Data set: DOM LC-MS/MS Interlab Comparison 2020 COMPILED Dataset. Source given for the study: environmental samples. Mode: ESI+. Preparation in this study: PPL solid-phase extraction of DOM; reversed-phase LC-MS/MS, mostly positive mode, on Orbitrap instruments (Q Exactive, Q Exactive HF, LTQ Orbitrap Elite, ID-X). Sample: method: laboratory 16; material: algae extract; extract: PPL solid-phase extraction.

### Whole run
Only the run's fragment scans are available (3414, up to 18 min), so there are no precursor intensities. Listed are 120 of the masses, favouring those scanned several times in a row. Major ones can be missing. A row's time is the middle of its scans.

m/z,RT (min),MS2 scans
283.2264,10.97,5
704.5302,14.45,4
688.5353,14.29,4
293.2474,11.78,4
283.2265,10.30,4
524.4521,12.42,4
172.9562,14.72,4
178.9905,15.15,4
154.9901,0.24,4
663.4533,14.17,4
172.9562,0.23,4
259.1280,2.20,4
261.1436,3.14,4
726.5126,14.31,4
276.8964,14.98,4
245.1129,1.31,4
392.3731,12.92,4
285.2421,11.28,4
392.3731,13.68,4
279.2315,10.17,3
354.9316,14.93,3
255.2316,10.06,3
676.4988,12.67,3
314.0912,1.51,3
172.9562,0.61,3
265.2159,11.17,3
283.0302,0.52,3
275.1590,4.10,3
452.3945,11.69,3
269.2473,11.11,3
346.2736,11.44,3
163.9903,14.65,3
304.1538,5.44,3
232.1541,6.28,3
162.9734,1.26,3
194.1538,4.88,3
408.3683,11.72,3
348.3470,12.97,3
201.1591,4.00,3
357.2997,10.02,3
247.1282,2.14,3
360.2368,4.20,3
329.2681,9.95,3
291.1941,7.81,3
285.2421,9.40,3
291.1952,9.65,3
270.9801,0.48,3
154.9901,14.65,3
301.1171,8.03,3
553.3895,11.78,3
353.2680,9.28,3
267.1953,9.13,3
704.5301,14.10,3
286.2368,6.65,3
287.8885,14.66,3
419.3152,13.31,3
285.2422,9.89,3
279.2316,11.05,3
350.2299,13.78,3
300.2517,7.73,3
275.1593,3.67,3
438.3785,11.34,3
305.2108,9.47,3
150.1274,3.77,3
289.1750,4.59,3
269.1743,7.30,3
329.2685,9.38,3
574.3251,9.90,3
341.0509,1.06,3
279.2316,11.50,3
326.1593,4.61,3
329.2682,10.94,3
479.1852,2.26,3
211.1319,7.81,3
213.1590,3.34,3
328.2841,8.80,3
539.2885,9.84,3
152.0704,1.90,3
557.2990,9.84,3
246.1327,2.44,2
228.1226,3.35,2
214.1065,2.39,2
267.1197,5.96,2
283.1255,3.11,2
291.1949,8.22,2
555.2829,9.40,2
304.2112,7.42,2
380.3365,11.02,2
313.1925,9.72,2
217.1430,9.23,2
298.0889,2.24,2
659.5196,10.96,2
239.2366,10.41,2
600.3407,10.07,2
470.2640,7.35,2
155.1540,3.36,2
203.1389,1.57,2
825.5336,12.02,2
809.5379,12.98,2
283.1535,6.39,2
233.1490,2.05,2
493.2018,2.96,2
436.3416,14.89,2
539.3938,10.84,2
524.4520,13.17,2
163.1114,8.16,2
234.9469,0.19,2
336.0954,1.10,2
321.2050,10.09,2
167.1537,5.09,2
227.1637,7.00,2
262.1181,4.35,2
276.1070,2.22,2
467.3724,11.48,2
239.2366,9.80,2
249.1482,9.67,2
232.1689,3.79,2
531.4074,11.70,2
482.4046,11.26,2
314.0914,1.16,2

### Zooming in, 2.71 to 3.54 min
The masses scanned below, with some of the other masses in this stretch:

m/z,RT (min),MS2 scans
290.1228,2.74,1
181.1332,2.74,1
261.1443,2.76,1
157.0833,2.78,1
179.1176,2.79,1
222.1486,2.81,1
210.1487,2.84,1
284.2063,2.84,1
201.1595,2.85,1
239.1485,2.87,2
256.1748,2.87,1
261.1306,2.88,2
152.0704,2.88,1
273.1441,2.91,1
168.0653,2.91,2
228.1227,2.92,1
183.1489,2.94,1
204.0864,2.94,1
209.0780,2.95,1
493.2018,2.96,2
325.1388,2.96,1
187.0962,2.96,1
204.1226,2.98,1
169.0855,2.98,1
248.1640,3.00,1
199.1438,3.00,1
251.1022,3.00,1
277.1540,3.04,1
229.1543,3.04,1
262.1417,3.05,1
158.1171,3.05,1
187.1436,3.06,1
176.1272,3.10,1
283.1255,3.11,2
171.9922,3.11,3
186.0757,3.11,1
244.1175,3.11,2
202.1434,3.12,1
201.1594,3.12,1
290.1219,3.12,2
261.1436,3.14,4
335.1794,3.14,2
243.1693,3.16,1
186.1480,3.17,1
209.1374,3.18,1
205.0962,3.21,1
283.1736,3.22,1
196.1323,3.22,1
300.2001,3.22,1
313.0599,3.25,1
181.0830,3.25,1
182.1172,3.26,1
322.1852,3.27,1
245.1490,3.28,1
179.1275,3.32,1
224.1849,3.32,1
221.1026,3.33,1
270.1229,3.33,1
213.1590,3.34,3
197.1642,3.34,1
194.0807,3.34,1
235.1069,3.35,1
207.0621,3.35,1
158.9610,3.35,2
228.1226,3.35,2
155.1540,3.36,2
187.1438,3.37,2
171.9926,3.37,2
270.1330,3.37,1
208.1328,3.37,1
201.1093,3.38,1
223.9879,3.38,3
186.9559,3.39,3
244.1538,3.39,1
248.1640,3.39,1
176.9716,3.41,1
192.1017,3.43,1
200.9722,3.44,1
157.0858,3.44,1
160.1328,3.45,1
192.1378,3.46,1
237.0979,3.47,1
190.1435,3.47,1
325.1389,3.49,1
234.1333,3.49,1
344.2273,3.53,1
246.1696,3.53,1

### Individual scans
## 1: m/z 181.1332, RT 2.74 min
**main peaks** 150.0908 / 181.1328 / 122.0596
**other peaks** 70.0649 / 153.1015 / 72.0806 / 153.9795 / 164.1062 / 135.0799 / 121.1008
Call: Ion formula C10H17N2O+; adduct and structure open. (p = 0.99).
Peak formulas, by exact mass:
- 70.0649 = C4H8N+
- 72.0806 = C4H10N+
- 121.1008 = C9H13+ loss of CH4N2O
- 122.0596 = C7H8NO+ loss of C3H9N
- 135.0799 = C9H11O+ loss of CH6N2
- 150.0908 = C9H12NO+ loss of CH5N
- 153.1015 = C8H13N2O+ loss of C2H4
- 164.1062 = C10H14NO+ loss of NH3
- 181.1328 = C10H17N2O+ precursor

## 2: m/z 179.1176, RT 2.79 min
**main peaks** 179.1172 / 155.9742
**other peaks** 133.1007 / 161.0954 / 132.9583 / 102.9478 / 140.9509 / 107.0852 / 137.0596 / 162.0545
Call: Ion formula probably C10H15N2O+.

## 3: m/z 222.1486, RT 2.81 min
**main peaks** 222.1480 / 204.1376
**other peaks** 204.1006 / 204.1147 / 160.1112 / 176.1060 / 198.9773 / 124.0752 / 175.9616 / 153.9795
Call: Ion formula C13H20NO2+; adduct and structure open. (p = 0.96).
Peak formulas, by exact mass:
- 124.0752 = C7H10NO+ loss of C6H10O
- 160.1112 = C11H14N+ loss of C2H6O2
- 176.1060 = C11H14NO+ loss of C2H6O
- 204.1147 = C13H16O2+•
- 204.1376 = C13H18NO+ loss of H2O
- 222.1480 = C13H20NO2+ precursor

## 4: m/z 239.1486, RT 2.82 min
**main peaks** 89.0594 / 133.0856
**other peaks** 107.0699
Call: Ion formula C10H23O6+; adduct and structure open. (p = 1.00). Likely class: Organooxygen compounds. Possibly formed in the source.
Peak formulas, by exact mass:
- 89.0594 = C4H9O2+
- 133.0856 = C6H13O3+

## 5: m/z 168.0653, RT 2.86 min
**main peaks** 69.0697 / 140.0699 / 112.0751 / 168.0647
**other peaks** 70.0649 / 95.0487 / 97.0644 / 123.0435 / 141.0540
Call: Ion formula C8H10NO3+; adduct and structure open. (p = 0.99).
Peak formulas, by exact mass:
- 69.0697 = C5H9+ loss of C3HNO3
- 70.0649 = C4H8N+ loss of C4H2O3
- 95.0487 = C6H7O+ loss of C2H3NO2
- 97.0644 = C6H9O+ loss of C2HNO2
- 112.0751 = C6H10NO+ loss of C2O2
- 140.0699 = C7H10NO2+ loss of CO
- 168.0647 = C8H10NO3+ precursor

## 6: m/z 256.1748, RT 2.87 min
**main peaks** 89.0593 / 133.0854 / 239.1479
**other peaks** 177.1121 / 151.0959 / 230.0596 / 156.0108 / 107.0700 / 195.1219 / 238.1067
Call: Likely pentaethylene glycol, OCCOCCOCCOCCOCCO (C10H22O6, [M+NH4]+). (p = 0.89). Likely class: Organooxygen compounds.
Peak formulas, by exact mass:
- 89.0593 = C4H9O2+
- 107.0700 = C4H11O3+
- 133.0854 = C6H13O3+
- 151.0959 = C6H15O4+
- 177.1121 = C8H17O4+
- 195.1219 = C8H19O5+ loss of C2H7NO
- 239.1479 = C10H23O6+ loss of NH3
Ranked candidates for C10H22O6 [M+NH4]+:
- pentaethylene glycol, OCCOCCOCCOCCOCCO 0.89
- not listed 0.11

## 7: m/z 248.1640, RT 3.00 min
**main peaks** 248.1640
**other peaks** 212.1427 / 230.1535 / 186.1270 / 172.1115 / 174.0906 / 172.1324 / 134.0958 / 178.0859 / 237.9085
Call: Likely formula C15H21NO2 ([M+H]+, ion C15H22NO2+). (p = 0.86).
Peak formulas, by exact mass:
- 134.0958 = C9H12N+
- 172.1115 = C12H14N+ loss of C3H8O2
- 172.1324 = C9H18NO2+ loss of C6H4
- 174.0906 = C11H12NO+ loss of C4H10O
- 178.0859 = C10H12NO2+ loss of C5H10
- 186.1270 = C13H16N+ loss of C2H6O2
- 212.1427 = C15H18N+ loss of 2 H2O
- 230.1535 = C15H20NO+ loss of H2O
- 248.1640 = C15H22NO2+ precursor

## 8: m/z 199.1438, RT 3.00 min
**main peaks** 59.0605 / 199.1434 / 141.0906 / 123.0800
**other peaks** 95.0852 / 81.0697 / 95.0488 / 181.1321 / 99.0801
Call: Ion formula C10H19N2O2+; adduct and structure open. (p = 0.99).
Peak formulas, by exact mass:
- 59.0605 = C2H7N2+
- 81.0697 = C6H9+
- 95.0852 = C7H11+
- 123.0800 = C8H11O+ loss of C2H8N2O
- 141.0906 = C8H13O2+ loss of C2H6N2
- 199.1434 = C10H19N2O2+ precursor

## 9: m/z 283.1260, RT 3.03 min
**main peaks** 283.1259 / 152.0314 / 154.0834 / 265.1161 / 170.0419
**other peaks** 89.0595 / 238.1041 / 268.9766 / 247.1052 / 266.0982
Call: Tentatively gamma-Glutamylleucine, CC(C)CC(NC(=O)CCC(N)C(=O)O)C(=O)O or a related isomer (C11H20N2O5, [M+Na]+). (p = 0.52). Likely class: Carboxylic acids and derivatives.
Peak formulas, by exact mass:
- 89.0595 = C4H9O2+
- 152.0314 = C5H7NNaO3+
- 154.0834 = C6H13NNaO2+
- 170.0419 = C5H9NNaO4+
- 238.1041 = C10H17NNaO4+ loss of CH3NO
- 265.1161 = C11H18N2NaO4+ loss of H2O
- 283.1259 = C11H20N2NaO5+ precursor
Ranked candidates for C11H20N2O5 [M+Na]+:
- gamma-Glutamylleucine, CC(C)CC(NC(=O)CCC(N)C(=O)O)C(=O)O 0.14
- gamma-Glu-Ile, CCC(C)C(NC(=O)CCC(N)C(=O)O)C(=O)O 0.05
- not listed 0.81

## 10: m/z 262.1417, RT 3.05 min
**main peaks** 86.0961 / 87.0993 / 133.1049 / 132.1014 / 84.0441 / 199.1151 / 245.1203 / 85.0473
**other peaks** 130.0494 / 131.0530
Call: By mass alone: 132.1014 C6H14NO2+, 130.0494 C5H8NO3+, 86.0961 C5H12N+, 84.0441 C4H6NO+. Often a marker: 86.0961 (leucine or isoleucine immonium), 84.0441 (glutamate or glutamine fragment); isomers are possible. Formula: undetermined. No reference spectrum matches.

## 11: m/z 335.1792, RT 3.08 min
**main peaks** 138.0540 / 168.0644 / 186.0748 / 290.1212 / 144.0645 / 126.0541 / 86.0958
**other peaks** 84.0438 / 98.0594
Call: Ion formula probably C14H27N2O7+. (p = 0.77). Likely class: Organooxygen compounds.
Peak formulas, by exact mass:
- 84.0438 = C4H6NO+
- 86.0958 = C5H12N+
- 98.0594 = C5H8NO+
- 126.0541 = C6H8NO2+
- 138.0540 = C7H8NO2+
- 144.0645 = C6H10NO3+
- 168.0644 = C8H10NO3+
- 186.0748 = C8H12NO4+

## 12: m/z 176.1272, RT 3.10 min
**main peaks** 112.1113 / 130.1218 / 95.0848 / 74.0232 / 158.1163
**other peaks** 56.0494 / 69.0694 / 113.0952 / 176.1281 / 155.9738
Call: Level 3: related to the [M+H]+ ion of 2-amino-3-hydroxynonanoic acid, CCCCCCC(O)C(N)C(=O)O, with -CH2 (-14.0157 Da). 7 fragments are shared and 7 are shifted. That gives C8H17NO3 ([M+H]+). Most simply one CH2 fewer (demethylated form or lower homolog), position undetermined.
Peak formulas, by exact mass:
- 56.0494 = C3H6N+
- 69.0694 = C5H9+
- 74.0232 = C2H4NO2+
- 95.0848 = C7H11+
- 112.1113 = C7H14N+ loss of CH2O2 + H2O
- 113.0952 = C7H13O+ loss of CH5NO2
- 130.1218 = C7H16NO+ loss of CH2O2
- 158.1163 = C8H16NO2+ loss of H2O
- 176.1281 = C8H18NO3+ precursor

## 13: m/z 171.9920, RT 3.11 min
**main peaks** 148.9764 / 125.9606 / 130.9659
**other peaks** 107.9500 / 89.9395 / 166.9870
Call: Reads as inorganic or metal-containing ion. (p = 0.80)

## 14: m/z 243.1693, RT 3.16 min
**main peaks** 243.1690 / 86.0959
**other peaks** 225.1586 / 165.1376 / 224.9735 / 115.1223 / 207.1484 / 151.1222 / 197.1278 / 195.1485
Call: Ion formula probably C12H23N2O3+. This scan alone may not settle the call. (p = 0.73).
Peak formulas, by exact mass:
- 86.0959 = C5H12N+
- 115.1223 = C6H15N2+
- 151.1222 = C9H15N2+ loss of C3H8O3
- 165.1376 = C10H17N2+ loss of C2H6O3
- 195.1485 = C11H19N2O+ loss of CH4O2
- 197.1278 = C10H17N2O2+ loss of C2H6O
- 207.1484 = C12H19N2O+ loss of 2 H2O
- 225.1586 = C12H21N2O2+ loss of H2O
- 243.1690 = C12H23N2O3+ precursor

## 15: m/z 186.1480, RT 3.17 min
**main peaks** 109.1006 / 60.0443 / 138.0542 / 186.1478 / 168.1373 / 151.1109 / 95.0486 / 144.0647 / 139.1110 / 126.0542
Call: Likely formula C10H19NO2 ([M+H]+, ion C10H20NO2+). (p = 0.75).
Peak formulas, by exact mass:
- 60.0443 = C2H6NO+
- 95.0486 = C6H7O+
- 109.1006 = C8H13+ loss of C2H7NO2
- 139.1110 = C9H15O+ loss of CH5NO
- 151.1109 = C10H15O+ loss of H2O + NH3
- 168.1373 = C10H18NO+ loss of H2O
- 186.1478 = C10H20NO2+ precursor
Ranked candidates for C10H19NO2 [M+H]+:
- Atagabalin, CC1CC(CN)(CC(=O)O)CC1C 0.23
- not listed 0.77

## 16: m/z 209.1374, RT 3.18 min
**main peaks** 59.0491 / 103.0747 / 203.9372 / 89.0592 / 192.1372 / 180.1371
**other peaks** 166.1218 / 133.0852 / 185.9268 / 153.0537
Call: Ion formula probably C9H21O5+. This spectrum alone may not be enough to confirm it. (p = 0.63).
Peak formulas, by exact mass:
- 59.0491 = C3H7O+
- 89.0592 = C4H9O2+
- 103.0747 = C5H11O2+
- 133.0852 = C6H13O3+ loss of C3H8O2
Ranked candidates for C9H20O5 [M+H]+:
- COCCOCCOCCOCCO 0.43
- not listed 0.57

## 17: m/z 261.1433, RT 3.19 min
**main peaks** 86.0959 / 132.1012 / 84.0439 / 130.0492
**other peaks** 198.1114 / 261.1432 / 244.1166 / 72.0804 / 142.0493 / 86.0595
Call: Comes out with scan 9, and together they fit one molecule, C11H20N2O5, as [M+Na]+ there and [M+H]+ here. [M+H]+ of gamma-Glutamylleucine (C11H20N2O5); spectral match. CC(C)CC(NC(=O)CCC(N)C(=O)O)C(=O)O A positional isomer or stereoisomer could give the same spectrum. (Organic acids and derivatives > Carboxylic acids and derivatives).
Peak formulas, by exact mass:
- 84.0439 = C4H6NO+
- 86.0595 = C4H8NO+
- 86.0959 = C5H12N+
- 130.0492 = C5H8NO3+
- 132.1012 = C6H14NO2+
- 142.0493 = C6H8NO3+
- 198.1114 = C10H16NO3+ loss of CH5NO2
- 244.1166 = C11H18NO5+ loss of NH3
- 261.1432 = C11H21N2O5+ precursor

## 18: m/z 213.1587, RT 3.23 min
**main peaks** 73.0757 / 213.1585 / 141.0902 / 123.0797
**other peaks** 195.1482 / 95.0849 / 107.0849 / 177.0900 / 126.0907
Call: Ion formula C11H21N2O2+; adduct and structure open. (p = 0.99).
Peak formulas, by exact mass:
- 73.0757 = C3H9N2+
- 95.0849 = C7H11+
- 107.0849 = C8H11+
- 123.0797 = C8H11O+ loss of C3H10N2O
- 141.0902 = C8H13O2+ loss of C3H8N2
- 195.1482 = C11H19N2O+ loss of H2O
- 213.1585 = C11H21N2O2+ precursor

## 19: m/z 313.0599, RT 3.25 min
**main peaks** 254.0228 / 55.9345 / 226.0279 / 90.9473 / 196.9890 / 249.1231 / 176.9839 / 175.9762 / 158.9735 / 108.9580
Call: Likely iron adduct ion: FeC12H19NO5+. (p = 0.92)

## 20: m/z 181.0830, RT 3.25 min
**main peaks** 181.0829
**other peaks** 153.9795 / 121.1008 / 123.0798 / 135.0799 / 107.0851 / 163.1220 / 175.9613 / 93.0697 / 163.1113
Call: Ion formula probably C8H14NaO3+. This spectrum alone may not be enough to confirm it.

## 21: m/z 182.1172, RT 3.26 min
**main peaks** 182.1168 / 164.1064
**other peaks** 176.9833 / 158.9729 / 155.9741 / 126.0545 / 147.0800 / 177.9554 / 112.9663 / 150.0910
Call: Ion formula C10H16NO2+; adduct and structure open. Possibly formed in the source. (p = 0.99).
Peak formulas, by exact mass:
- 126.0545 = C6H8NO2+ loss of C4H8
- 147.0800 = C10H11O+ loss of H2O + NH3
- 150.0910 = C9H12NO+ loss of CH4O
- 164.1064 = C10H14NO+ loss of H2O
- 182.1168 = C10H16NO2+ precursor

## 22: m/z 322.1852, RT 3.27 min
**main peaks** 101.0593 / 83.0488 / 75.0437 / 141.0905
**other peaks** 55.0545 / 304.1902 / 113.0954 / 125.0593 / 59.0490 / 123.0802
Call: Likely formula C14H24O7 ([M+NH4]+, ion C14H28NO7+). (p = 0.96).
Peak formulas, by exact mass:
- 55.0545 = C4H7+
- 59.0490 = C3H7O+
- 75.0437 = C3H7O2+
- 83.0488 = C5H7O+
- 101.0593 = C5H9O2+
- 113.0954 = C7H13O+
- 123.0802 = C8H11O+
- 125.0593 = C7H9O2+
- 141.0905 = C8H13O2+

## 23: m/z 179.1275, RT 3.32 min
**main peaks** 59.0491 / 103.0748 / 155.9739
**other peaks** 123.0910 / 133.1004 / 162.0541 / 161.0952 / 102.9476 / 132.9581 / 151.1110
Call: Likely formula C8H18O4 ([M+H]+, ion C8H19O4+). This spectrum alone may not be enough to confirm it. (p = 0.70).
Peak formulas, by exact mass:
- 59.0491 = C3H7O+
- 103.0748 = C5H11O2+ loss of C3H8O2
Ranked candidates for C8H18O4 [M+H]+:
- 2-(2-(2-ethoxyethoxy)ethoxy)ethanol, COCCOCCOCCOC 0.23
- 1-[2-(2-hydroxypropoxy)ethoxy]propan-2-ol, CC(O)COCCOCC(C)O 0.03
- not listed 0.74

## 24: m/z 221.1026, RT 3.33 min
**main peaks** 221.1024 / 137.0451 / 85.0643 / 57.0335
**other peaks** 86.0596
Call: Likely formula C10H12N4O2 ([M+H]+, ion C10H13N4O2+). (p = 0.80). Likely class: Imidazopyrimidines.
Peak formulas, by exact mass:
- 57.0335 = C3H5O+
- 85.0643 = C5H9O+
- 86.0596 = C4H8NO+
- 137.0451 = C5H5N4O+ loss of C5H8O
- 221.1024 = C10H13N4O2+ precursor
Ranked candidates for C10H12N4O2 [M+H]+:
- CCC(=O)CCn1cnc2c(=O)[nH]cnc21 (in silico) 0.14
- not listed 0.86

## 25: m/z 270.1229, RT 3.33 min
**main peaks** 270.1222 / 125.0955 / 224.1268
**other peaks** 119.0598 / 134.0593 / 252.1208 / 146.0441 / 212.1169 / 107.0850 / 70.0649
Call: By mass alone: 125.0955 C8H13O+, 119.0598 C7H7N2+, 107.0850 C8H11+, 70.0649 C4H8N+. Often a marker: 70.0649 (proline immonium); isomers are possible. Formula: undetermined. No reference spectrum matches.

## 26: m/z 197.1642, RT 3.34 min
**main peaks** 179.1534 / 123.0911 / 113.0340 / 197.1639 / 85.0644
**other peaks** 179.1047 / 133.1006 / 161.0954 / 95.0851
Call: Ion formula C11H21N2O+; adduct and structure open. (p = 0.93).
Peak formulas, by exact mass:
- 85.0644 = C5H9O+
- 123.0911 = C7H11N2+ loss of C4H10O
- 133.1006 = C10H13+
- 179.1534 = C11H19N2+ loss of H2O
- 197.1639 = C11H21N2O+ precursor

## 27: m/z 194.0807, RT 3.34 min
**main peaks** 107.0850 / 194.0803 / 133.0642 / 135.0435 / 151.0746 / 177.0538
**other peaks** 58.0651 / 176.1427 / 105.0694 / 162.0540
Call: Ion formula C10H12NO3+; adduct and structure open. (p = 1.00).
Peak formulas, by exact mass:
- 58.0651 = C3H8N+
- 105.0694 = C8H9+ loss of C2H3NO3
- 107.0850 = C8H11+ loss of C2HNO3
- 133.0642 = C9H9O+ loss of CH3NO2
- 135.0435 = C8H7O2+ loss of C2H5NO
- 151.0746 = C9H11O2+ loss of HNCO
- 162.0540 = C9H8NO2+ loss of CH4O
- 177.0538 = C10H9O3+ loss of NH3
- 194.0803 = C10H12NO3+ precursor

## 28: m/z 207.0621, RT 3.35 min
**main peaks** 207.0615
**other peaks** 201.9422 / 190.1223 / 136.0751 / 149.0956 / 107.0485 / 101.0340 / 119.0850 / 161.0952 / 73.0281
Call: By mass alone: 107.0485 C7H7O+, 101.0340 C3H5N2O2+, 73.0281 C3H5O2+. Formula: undetermined. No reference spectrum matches.

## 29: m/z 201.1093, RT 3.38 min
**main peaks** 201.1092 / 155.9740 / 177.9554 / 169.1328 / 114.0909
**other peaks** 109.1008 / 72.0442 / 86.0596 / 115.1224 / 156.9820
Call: Appears at about the same time as scan 23, and the two masses fit one molecule, C8H18O4, as [M+H]+ there and [M+Na]+ here. Without that clue: Formula: undetermined. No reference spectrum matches.

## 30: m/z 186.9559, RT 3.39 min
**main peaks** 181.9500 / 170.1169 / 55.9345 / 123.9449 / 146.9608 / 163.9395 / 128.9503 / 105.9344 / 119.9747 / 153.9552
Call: Reads as inorganic or metal-containing ion. (p = 0.80)

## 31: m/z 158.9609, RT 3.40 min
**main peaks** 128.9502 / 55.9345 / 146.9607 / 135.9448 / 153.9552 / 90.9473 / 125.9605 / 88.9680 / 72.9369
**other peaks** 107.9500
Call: Reads as inorganic or metal-containing ion. (p = 0.80)

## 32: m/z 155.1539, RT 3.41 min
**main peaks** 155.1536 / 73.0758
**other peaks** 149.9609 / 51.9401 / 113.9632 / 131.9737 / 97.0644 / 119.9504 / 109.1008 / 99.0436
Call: Ion formula probably C9H19N2+.

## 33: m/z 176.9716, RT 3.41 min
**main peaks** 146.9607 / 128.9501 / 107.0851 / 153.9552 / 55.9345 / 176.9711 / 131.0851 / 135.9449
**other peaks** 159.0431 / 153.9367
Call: Reads as inorganic or metal-containing ion. (p = 0.80)

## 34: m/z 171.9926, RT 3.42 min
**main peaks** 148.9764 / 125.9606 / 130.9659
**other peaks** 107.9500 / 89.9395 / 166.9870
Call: Reads as inorganic or metal-containing ion. (p = 0.80)

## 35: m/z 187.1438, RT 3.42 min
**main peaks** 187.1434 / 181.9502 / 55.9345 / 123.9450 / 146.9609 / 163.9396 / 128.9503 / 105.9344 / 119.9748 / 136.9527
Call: Reads as inorganic or metal-containing ion. (p = 0.80)

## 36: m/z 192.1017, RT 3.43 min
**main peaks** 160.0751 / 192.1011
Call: Ion formula C11H14NO2+; adduct and structure open. (p = 1.00).
Peak formulas, by exact mass:
- 160.0751 = C10H10NO+ loss of CH4O
- 192.1011 = C11H14NO2+ precursor

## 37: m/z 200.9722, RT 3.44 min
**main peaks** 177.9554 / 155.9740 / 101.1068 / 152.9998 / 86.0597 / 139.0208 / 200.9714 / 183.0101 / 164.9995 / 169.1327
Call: Formula: undetermined. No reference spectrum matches.

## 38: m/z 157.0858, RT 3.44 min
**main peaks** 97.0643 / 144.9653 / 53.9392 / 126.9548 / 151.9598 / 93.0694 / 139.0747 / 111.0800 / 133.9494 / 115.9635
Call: Ion formula C8H13O3+; adduct and structure open. Much of the strong signal is not assigned to this ion.

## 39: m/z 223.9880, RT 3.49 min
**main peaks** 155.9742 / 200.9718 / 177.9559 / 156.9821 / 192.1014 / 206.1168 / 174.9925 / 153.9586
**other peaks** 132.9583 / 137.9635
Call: Reads as inorganic or metal-containing ion. (p = 0.80)

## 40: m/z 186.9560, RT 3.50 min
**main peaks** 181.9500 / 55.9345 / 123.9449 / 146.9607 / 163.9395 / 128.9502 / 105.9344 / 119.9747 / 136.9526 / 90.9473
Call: Reads as inorganic or metal-containing ion. (p = 0.80)

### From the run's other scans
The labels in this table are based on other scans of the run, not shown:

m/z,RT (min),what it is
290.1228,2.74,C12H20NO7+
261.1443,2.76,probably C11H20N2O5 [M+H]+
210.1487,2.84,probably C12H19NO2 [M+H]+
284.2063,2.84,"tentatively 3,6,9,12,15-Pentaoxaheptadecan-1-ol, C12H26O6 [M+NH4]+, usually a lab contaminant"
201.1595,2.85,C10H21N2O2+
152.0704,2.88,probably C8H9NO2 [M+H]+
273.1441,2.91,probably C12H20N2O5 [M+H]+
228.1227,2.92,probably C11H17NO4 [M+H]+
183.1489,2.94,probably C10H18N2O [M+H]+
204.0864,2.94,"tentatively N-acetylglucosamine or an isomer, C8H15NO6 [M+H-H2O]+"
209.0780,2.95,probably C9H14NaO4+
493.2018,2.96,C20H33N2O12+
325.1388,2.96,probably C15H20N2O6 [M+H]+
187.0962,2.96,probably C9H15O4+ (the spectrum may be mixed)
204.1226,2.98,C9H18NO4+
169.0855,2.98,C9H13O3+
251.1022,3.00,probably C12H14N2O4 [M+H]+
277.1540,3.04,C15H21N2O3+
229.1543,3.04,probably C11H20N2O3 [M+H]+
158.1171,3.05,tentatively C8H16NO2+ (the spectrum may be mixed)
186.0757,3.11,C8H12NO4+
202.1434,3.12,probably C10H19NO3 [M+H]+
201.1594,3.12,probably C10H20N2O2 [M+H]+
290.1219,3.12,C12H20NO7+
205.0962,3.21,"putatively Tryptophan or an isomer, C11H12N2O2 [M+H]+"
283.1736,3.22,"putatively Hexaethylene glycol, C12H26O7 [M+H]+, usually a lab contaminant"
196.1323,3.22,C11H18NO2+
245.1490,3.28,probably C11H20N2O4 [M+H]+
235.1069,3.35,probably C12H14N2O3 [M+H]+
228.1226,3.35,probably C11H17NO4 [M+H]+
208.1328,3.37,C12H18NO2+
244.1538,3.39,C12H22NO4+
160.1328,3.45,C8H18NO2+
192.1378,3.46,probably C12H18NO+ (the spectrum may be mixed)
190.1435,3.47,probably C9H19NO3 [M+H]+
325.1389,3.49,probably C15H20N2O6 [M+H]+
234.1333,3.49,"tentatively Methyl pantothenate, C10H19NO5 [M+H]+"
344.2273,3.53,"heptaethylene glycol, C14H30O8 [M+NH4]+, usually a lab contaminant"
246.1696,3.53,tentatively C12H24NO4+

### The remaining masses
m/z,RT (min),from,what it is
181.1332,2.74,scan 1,C10H17N2O+
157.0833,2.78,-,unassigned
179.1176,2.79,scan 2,tentatively C10H15N2O+
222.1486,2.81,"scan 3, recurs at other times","C13H20NO2+ (perhaps background, or a peak's tail)"
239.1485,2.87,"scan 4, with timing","probably [M+H]+ of the molecule that gives 256.1748 (likely pentaethylene glycol), usually a lab contaminant"
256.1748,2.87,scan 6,"likely pentaethylene glycol, C10H22O6 [M+NH4]+, usually a lab contaminant"
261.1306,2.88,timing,"probably [M+Na]+ of the molecule that gives 256.1748 (likely pentaethylene glycol), usually a lab contaminant"
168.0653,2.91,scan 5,C8H10NO3+
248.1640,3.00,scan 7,probably C15H21NO2 [M+H]+
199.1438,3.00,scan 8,C10H19N2O2+
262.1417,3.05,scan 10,unassigned
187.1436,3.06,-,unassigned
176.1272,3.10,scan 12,probably C8H17NO3 [M+H]+
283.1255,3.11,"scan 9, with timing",probably [M+Na]+ of the molecule that gives 261.1436 (putatively gamma-Glutamylleucine or an isomer)
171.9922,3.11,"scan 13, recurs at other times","probably an inorganic or metal-containing ion (perhaps background, or a peak's tail)"
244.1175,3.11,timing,probably [M+H-NH3]+ of the molecule that gives 261.1436 (putatively gamma-Glutamylleucine or an isomer)
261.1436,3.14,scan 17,"putatively gamma-Glutamylleucine or an isomer, C11H20N2O5 [M+H]+"
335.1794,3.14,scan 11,tentatively C14H27N2O7+
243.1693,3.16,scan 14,tentatively C12H23N2O3+
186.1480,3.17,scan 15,probably C10H19NO2 [M+H]+
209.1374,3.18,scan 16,tentatively C9H21O5+
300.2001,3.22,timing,"probably [M+NH4]+ of the molecule that gives 283.1736 (putatively Hexaethylene glycol), usually a lab contaminant"
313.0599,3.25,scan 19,probably an iron adduct ion
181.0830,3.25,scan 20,tentatively C8H14NaO3+
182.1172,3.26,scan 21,C10H16NO2+
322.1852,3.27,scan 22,probably C14H24O7 [M+NH4]+
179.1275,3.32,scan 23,probably C8H18O4 [M+H]+
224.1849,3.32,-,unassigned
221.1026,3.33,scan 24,probably C10H12N4O2 [M+H]+
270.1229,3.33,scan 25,unassigned
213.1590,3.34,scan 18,C11H21N2O2+
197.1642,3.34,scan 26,C11H21N2O+
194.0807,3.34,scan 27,C10H12NO3+
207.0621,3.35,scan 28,unassigned
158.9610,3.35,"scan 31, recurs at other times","probably an inorganic or metal-containing ion (perhaps background, or a peak's tail)"
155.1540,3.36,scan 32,tentatively C9H19N2+
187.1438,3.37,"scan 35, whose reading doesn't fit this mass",unassigned
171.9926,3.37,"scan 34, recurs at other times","probably an inorganic or metal-containing ion (perhaps background, or a peak's tail)"
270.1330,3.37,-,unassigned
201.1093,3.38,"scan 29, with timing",probably [M+Na]+ of the molecule that gives 179.1275 (C8H18O4)
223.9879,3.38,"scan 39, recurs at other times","probably an inorganic or metal-containing ion (perhaps background, or a peak's tail)"
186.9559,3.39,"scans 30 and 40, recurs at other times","probably an inorganic or metal-containing ion (perhaps background, or a peak's tail)"
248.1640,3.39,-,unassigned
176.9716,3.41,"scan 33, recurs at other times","probably an inorganic or metal-containing ion (perhaps background, or a peak's tail)"
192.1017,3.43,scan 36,C11H14NO2+
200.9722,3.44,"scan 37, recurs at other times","unassigned (perhaps background, or a peak's tail)"
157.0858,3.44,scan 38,probably C8H13O3+ (the spectrum may be mixed)
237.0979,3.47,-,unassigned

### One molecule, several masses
- At 2.87 min, 3 masses probably come from one molecule, likely pentaethylene glycol (C10H22O6), usually a lab contaminant: 256.1748 [M+NH4]+, 239.1485 [M+H]+ and 261.1306 [M+Na]+.
- At 3.14 min, 3 masses probably come from one molecule, putatively gamma-Glutamylleucine or an isomer (C11H20N2O5): 261.1436 [M+H]+, 283.1255 [M+Na]+ and 244.1175 [M+H-NH3]+.
- At 3.22 min, 2 masses probably come from one molecule, putatively Hexaethylene glycol (C12H26O7), usually a lab contaminant: 283.1736 [M+H]+ and 300.2001 [M+NH4]+.
- At 3.32 min, 2 masses probably come from one molecule, C8H18O4: 179.1275 [M+H]+ and 201.1093 [M+Na]+.